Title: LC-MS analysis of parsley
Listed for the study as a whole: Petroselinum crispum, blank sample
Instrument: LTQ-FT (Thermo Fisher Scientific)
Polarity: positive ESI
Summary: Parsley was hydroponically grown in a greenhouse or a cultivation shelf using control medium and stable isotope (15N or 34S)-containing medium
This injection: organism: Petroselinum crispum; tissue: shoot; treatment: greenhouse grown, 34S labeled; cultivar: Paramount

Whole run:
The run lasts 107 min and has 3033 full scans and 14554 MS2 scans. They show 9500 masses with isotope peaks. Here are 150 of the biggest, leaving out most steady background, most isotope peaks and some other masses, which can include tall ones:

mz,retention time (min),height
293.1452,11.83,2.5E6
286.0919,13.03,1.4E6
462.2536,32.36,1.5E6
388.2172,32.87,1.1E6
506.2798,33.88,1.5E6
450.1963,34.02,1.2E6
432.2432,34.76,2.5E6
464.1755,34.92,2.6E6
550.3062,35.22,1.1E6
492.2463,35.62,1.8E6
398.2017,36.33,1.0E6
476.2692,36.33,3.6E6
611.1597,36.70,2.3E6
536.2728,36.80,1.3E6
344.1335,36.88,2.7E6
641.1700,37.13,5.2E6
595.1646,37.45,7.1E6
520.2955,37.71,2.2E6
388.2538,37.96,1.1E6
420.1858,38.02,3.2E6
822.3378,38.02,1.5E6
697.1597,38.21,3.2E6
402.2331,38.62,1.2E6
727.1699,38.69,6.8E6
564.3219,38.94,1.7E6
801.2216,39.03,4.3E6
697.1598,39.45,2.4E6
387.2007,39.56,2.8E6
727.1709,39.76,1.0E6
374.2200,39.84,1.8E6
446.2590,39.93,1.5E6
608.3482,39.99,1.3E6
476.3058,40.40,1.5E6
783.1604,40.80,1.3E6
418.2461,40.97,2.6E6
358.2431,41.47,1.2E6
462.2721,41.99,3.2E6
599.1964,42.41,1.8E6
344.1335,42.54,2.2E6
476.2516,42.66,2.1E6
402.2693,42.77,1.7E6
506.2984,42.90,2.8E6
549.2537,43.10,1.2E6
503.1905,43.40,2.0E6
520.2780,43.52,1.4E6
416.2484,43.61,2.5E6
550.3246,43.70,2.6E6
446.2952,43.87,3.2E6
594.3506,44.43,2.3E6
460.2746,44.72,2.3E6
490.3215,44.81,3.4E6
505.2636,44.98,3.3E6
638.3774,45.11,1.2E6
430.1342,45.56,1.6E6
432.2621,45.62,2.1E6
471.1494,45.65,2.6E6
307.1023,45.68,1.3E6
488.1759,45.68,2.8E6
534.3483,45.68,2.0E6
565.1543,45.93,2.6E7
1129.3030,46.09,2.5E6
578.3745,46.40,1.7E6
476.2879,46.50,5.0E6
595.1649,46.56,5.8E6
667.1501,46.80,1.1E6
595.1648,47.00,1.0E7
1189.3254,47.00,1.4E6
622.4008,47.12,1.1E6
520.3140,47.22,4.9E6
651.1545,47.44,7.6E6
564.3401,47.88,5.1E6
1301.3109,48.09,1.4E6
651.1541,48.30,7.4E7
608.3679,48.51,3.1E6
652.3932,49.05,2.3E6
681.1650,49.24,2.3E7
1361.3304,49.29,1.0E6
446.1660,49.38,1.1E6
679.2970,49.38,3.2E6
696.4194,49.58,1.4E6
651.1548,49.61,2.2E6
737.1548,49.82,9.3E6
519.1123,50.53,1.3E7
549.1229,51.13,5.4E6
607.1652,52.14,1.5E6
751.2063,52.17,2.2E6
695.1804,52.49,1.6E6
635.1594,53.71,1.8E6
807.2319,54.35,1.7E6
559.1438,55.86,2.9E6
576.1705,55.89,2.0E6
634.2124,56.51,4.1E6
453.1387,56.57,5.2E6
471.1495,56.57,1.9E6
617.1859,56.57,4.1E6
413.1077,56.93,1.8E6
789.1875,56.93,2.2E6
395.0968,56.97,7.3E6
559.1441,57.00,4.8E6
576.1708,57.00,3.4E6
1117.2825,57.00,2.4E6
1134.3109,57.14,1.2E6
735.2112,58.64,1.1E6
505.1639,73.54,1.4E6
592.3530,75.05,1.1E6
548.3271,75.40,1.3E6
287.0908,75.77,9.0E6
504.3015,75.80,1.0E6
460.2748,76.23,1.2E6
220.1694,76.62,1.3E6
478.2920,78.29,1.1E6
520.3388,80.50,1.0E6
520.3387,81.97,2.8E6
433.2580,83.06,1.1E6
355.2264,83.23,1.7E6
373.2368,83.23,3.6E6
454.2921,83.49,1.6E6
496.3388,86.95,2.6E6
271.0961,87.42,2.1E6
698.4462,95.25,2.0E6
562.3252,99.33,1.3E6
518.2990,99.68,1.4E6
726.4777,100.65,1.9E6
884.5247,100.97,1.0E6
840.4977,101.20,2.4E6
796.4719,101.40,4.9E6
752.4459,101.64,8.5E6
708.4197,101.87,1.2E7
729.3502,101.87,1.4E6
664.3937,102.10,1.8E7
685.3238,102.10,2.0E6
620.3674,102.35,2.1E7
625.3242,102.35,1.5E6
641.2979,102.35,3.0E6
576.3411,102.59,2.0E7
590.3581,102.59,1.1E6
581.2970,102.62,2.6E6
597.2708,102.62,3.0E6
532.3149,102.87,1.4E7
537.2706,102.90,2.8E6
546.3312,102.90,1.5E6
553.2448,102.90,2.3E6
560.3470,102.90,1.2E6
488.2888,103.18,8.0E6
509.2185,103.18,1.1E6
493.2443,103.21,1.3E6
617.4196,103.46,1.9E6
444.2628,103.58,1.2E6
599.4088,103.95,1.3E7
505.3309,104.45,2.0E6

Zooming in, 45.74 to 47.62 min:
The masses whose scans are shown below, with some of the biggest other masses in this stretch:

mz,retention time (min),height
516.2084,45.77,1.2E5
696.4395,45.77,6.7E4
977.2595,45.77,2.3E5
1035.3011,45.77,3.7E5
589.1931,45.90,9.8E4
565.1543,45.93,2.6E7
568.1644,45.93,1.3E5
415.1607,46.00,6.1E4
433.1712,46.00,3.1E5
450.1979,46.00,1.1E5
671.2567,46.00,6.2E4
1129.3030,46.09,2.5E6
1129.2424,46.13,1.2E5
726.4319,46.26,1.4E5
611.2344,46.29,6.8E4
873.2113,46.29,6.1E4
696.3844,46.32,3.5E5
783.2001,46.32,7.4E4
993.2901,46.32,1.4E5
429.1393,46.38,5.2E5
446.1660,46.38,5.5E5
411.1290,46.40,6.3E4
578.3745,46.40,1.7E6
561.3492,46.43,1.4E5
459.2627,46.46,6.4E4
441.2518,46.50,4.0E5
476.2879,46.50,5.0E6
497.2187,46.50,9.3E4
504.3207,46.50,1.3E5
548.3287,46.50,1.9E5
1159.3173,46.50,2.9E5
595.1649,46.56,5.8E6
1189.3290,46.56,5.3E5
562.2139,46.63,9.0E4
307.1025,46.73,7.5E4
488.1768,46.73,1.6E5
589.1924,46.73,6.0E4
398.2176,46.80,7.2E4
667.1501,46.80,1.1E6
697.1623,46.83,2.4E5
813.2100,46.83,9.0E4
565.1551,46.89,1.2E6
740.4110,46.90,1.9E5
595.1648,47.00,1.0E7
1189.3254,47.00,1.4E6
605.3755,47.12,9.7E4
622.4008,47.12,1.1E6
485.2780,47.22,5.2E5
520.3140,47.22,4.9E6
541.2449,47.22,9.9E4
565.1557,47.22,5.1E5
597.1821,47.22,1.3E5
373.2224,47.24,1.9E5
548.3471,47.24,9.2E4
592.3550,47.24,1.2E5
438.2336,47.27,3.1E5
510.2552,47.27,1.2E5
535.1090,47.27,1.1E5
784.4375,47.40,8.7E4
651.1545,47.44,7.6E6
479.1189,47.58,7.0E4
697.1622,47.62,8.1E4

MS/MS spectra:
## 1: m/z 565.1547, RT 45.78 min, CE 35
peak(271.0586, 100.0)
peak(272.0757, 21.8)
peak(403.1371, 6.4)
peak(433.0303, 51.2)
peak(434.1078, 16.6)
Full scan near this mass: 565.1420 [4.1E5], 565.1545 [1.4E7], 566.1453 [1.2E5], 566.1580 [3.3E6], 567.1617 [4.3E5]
The ion is C26H29O14+. This scan alone may not settle the call.

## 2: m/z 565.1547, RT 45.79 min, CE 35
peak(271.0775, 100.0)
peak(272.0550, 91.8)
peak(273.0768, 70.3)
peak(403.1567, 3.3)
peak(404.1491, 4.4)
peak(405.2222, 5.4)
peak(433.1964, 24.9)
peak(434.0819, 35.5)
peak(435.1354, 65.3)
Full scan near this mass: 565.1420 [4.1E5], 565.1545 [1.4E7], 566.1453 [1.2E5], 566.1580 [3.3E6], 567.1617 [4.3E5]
The ion is C26H29O14+. This scan alone may not settle the call.

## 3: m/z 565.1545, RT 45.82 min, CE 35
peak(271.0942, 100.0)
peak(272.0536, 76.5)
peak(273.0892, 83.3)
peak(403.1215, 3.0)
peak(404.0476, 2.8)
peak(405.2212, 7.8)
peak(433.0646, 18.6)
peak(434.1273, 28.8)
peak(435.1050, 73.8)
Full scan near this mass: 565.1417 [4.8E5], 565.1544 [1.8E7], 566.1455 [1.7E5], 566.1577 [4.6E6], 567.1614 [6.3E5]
The ion is C26H29O14+. This scan alone may not settle the call.

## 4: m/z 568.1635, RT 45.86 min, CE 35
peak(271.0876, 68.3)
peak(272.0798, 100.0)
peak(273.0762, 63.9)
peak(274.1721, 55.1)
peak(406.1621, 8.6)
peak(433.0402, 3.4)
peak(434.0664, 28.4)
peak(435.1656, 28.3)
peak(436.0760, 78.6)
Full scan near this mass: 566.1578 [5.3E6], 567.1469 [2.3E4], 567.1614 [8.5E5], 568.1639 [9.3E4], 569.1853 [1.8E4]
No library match. Formula candidates: C29H30NO9S+ 0.15.

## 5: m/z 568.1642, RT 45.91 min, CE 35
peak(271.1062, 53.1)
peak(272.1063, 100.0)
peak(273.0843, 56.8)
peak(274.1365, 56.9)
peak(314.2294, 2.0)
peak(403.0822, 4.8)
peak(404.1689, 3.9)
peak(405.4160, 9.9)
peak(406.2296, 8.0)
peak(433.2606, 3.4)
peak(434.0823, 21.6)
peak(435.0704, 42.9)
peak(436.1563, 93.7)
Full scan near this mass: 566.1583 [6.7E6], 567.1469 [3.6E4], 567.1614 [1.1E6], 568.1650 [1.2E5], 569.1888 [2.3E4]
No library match. Formula candidates: C29H30NO9S+ 0.37.

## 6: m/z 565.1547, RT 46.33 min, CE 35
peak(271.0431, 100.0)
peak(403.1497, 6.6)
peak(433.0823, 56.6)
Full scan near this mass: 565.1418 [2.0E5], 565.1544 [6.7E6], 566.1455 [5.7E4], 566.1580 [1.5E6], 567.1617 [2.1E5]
The ion is C26H29O14+. This scan alone may not settle the call.

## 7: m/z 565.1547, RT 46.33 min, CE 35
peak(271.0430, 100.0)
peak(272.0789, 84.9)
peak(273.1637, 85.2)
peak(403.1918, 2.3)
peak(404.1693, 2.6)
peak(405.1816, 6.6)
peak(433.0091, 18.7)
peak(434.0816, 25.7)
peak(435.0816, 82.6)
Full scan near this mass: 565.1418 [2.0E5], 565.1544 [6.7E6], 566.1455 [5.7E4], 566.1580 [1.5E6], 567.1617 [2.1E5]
Ion formula probably C26H29O14+. This scan alone may not settle the call.

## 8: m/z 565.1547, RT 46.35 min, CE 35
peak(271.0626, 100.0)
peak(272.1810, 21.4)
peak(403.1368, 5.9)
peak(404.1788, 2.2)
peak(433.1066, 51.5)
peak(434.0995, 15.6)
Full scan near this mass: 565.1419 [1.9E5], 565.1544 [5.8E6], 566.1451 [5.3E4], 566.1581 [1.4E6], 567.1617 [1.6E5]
Ion formula probably C26H29O14+. This scan alone may not settle the call.

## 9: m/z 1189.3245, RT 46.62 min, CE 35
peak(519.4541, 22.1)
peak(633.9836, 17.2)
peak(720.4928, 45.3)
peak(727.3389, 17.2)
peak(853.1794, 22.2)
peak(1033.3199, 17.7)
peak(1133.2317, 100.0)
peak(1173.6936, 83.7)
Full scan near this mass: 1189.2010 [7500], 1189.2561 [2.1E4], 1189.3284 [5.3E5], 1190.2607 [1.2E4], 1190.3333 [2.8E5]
Ion formula probably C54H61O30+. This scan alone may not settle the call. Much of the strong signal is not assigned to this ion.

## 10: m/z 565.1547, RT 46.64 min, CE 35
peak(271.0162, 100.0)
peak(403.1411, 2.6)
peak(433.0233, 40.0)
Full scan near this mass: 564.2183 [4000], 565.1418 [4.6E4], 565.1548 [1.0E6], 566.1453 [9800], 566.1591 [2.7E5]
The ion is C26H29O14+. This scan alone may not settle the call.

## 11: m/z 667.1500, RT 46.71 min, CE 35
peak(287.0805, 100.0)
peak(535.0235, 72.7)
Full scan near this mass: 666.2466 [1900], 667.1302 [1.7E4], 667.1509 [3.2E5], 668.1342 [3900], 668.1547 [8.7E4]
The ion is C29H31O18+. This scan alone may not settle the call. Much of the strong signal is not assigned to this ion.

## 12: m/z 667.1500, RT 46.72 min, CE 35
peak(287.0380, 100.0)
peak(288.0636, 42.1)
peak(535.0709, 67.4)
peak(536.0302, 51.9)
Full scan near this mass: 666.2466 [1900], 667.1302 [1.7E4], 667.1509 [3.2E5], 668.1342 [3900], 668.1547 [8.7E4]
The ion is C29H31O18+. This scan alone may not settle the call.

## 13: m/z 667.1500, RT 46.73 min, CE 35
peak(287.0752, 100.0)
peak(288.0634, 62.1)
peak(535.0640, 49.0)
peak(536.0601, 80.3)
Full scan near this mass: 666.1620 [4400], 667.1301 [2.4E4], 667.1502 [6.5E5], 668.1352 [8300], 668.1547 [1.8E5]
The ion is C29H31O18+. This scan alone may not settle the call.

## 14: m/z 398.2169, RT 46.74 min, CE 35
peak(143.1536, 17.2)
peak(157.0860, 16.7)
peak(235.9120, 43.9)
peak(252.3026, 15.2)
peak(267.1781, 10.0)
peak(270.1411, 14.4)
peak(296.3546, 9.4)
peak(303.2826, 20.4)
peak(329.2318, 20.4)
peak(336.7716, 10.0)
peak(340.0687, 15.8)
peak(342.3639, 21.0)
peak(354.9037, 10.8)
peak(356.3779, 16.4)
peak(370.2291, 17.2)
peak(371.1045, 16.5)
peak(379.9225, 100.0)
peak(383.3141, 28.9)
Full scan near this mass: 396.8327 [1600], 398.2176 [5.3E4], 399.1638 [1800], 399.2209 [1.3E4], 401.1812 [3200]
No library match. Formula: undetermined.

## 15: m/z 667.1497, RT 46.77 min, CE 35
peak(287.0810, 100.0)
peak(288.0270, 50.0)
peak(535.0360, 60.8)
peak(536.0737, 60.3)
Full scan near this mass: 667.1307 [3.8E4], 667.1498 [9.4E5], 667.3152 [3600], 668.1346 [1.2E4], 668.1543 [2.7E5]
The ion is C29H31O18+. This scan alone may not settle the call. Much of the strong signal is not assigned to this ion.

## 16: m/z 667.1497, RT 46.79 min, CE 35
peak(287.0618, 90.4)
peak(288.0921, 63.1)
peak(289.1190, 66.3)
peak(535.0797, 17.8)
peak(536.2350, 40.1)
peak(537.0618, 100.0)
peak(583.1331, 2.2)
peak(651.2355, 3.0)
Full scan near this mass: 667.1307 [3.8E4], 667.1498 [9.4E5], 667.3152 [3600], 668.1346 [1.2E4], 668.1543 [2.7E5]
The ion is C29H31O18+. This scan alone may not settle the call.

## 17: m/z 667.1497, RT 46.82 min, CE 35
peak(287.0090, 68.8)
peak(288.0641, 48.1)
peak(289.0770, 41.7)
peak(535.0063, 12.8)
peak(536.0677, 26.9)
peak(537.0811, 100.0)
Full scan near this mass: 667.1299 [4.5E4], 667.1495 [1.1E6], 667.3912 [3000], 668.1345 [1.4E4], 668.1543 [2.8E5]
The ion is C29H31O18+. This scan alone may not settle the call.

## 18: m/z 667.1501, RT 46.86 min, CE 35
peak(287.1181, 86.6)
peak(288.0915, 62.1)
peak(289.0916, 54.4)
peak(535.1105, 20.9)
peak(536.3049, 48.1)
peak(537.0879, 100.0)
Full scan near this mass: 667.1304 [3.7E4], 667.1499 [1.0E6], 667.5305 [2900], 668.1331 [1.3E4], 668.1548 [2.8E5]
The ion is C29H31O18+. This scan alone may not settle the call.

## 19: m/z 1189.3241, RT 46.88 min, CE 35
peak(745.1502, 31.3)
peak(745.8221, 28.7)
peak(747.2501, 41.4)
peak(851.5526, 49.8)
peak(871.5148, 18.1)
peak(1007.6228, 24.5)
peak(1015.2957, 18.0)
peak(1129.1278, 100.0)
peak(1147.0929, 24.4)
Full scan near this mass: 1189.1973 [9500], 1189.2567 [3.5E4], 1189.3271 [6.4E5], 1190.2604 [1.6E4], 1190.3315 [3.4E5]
Ion formula probably C54H61O30+. This scan alone may not settle the call. Much of the strong signal is not assigned to this ion.

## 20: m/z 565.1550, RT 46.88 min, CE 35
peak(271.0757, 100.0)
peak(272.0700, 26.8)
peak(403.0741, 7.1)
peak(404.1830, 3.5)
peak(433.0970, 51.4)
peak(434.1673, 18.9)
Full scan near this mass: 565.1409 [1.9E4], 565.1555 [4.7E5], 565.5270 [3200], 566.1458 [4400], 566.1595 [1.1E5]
Peaks explained: 433.0970 C17H21O13+, 271.0757 C19H11O2+. Ion formula probably C26H29O14+.
Possible structures for C26H28O14 [M+H]+ (probability): Schaftoside, O=c1cc(-c2ccc(O)cc2)oc2c(C3OCC(O)C(O)C3O)c(O)c(C3OC(CO)C(O)C(O)C3O)c(O)c12 (0.15); Apiin, O=c1cc(-c2ccc(O)cc2)oc2cc(OC3OC(CO)C(O)C(O)C3OC3OCC(O)(CO)C3O)cc(O)c12 (0.03); not listed (0.82)

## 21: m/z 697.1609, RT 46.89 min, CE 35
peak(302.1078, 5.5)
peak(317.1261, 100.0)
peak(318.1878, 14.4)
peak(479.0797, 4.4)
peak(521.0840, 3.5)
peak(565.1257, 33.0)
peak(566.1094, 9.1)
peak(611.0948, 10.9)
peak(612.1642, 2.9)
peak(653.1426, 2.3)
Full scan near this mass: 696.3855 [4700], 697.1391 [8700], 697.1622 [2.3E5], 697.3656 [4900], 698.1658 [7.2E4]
The ion is C30H33O19+. This scan alone may not settle the call.

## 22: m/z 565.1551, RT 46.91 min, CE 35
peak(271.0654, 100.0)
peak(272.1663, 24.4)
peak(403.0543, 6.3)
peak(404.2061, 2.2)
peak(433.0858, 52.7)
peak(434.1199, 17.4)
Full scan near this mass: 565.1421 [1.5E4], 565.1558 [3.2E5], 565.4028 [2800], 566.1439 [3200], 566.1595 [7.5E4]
Tentatively Ambocin, O=c1c(-c2ccc(O)cc2)coc2cc(OC3OC(COC4OCC(O)(CO)C4O)C(O)C(O)C3O)cc(O)c12 or a related isomer (C26H28O14, [M+H]+). This scan alone may not settle the call.

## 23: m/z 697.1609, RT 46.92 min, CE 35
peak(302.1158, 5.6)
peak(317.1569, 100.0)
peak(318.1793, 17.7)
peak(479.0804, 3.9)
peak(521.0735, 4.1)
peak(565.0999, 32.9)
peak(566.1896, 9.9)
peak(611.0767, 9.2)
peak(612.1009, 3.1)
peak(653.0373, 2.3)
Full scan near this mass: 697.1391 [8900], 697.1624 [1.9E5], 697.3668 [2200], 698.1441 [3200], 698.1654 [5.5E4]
The ion is C30H33O19+. This scan alone may not settle the call.

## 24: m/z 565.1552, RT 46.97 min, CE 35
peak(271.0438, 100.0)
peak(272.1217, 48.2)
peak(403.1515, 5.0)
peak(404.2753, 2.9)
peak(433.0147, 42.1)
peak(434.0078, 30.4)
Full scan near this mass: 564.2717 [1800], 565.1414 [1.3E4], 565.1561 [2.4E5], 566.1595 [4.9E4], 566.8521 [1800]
The ion is C26H29O14+. This scan alone may not settle the call.

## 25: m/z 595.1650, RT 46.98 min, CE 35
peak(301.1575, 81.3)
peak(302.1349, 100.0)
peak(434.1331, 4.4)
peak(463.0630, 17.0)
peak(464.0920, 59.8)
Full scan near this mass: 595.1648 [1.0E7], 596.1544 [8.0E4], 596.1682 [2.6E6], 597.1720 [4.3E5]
Ion formula probably C27H31O15+. This scan alone may not settle the call.

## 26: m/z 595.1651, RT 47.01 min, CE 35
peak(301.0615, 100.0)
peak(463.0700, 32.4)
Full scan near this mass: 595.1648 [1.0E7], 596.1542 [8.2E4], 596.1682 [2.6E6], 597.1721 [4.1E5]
Ion formula probably C27H31O15+. This scan alone may not settle the call. Much of the strong signal is not assigned to this ion.

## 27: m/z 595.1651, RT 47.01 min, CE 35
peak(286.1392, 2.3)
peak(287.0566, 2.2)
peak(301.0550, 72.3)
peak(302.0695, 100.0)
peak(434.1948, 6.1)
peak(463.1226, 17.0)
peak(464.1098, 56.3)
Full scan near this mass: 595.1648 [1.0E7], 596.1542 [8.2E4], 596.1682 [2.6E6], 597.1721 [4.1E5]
Assigned ions: 463.1226 C22H23O11+, 301.0550 C12H13O9+. Ion formula probably C27H31O15+.

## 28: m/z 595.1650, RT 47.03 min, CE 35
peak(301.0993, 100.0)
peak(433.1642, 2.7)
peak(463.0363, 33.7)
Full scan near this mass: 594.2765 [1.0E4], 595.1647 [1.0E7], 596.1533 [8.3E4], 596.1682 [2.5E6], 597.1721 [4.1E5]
Ion formula probably C27H31O15+. This scan alone may not settle the call.

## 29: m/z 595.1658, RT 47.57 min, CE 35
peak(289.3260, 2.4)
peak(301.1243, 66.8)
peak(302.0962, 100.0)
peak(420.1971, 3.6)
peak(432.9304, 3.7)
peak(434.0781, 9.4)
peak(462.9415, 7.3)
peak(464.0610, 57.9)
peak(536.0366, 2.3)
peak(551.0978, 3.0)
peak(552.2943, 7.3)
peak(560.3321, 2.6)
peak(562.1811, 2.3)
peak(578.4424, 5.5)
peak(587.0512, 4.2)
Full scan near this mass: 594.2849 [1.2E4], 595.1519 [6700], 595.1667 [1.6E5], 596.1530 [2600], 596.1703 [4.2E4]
The ion is C27H31O15+. This scan alone may not settle the call.

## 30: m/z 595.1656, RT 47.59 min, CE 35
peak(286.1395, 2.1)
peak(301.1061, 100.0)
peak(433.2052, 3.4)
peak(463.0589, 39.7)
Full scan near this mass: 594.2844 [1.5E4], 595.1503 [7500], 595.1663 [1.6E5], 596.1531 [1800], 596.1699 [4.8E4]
The ion is C27H31O15+.

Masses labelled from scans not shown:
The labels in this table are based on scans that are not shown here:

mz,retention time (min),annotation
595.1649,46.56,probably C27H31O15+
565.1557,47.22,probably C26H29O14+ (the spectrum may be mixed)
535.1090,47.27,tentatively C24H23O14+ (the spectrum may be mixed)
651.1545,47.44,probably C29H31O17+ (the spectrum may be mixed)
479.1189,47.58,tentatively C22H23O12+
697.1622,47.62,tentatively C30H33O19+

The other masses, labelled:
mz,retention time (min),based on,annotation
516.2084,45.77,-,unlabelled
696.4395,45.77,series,"likely an ethoxylated polymer, one of a series with steps of C2H4O"
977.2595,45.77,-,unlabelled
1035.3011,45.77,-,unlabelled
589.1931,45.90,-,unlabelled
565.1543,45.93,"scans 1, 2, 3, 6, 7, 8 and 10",probably C26H29O14+
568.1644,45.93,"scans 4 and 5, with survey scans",probably an isotope peak of 565.1543
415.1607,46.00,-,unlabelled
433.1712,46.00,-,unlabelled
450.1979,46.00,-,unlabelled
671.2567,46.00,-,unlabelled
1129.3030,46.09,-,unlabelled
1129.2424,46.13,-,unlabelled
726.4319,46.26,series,"likely an ethoxylated polymer, one of a series with steps of C2H4O"
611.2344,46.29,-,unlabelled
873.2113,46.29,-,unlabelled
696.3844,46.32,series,"likely an ethoxylated polymer, one of a series with steps of C2H4O"
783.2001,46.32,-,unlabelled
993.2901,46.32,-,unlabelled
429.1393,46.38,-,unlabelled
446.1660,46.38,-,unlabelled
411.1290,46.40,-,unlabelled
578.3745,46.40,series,"likely an ethoxylated polymer, one of a series with steps of C2H4O"
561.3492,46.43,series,"likely an ethoxylated polymer, one of a series with steps of C2H4O"
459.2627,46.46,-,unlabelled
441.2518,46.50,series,"likely an ethoxylated polymer, one of a series with steps of C2H4O"
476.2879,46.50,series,"likely an ethoxylated polymer, one of a series with steps of C2H4O"
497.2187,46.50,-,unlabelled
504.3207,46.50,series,"likely an ethoxylated polymer, one of a series with steps of C2H4O"
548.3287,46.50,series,"likely an ethoxylated polymer, one of a series with steps of C2H4O"
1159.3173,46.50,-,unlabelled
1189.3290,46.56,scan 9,tentatively C54H61O30+ (the spectrum may be mixed)
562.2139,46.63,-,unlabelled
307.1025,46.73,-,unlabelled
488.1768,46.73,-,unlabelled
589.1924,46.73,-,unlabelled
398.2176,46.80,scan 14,unlabelled
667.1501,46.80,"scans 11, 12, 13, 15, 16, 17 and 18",probably C29H31O18+ (the spectrum may be mixed)
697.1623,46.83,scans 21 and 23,probably C30H33O19+
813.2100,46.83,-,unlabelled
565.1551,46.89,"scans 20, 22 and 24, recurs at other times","tentatively Ambocin or an isomer, C26H28O14 [M+H]+ (perhaps background, or a peak's tail)"
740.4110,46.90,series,"likely an ethoxylated polymer, one of a series with steps of C2H4O"
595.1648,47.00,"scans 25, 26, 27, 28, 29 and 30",tentatively C27H31O15+
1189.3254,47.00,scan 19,tentatively C54H61O30+ (the spectrum may be mixed)
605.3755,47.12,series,"likely an ethoxylated polymer, one of a series with steps of C2H4O"
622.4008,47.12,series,"likely an ethoxylated polymer, one of a series with steps of C2H4O"
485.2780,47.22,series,"likely an ethoxylated polymer, one of a series with steps of C2H4O"
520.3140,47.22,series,"likely an ethoxylated polymer, one of a series with steps of C2H4O"
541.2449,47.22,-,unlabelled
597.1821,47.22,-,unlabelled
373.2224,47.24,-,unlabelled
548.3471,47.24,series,"likely an ethoxylated polymer, one of a series with steps of C2H4O"
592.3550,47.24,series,"likely an ethoxylated polymer, one of a series with steps of C2H4O"
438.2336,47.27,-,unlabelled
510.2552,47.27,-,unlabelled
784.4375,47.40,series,"likely an ethoxylated polymer, one of a series with steps of C2H4O"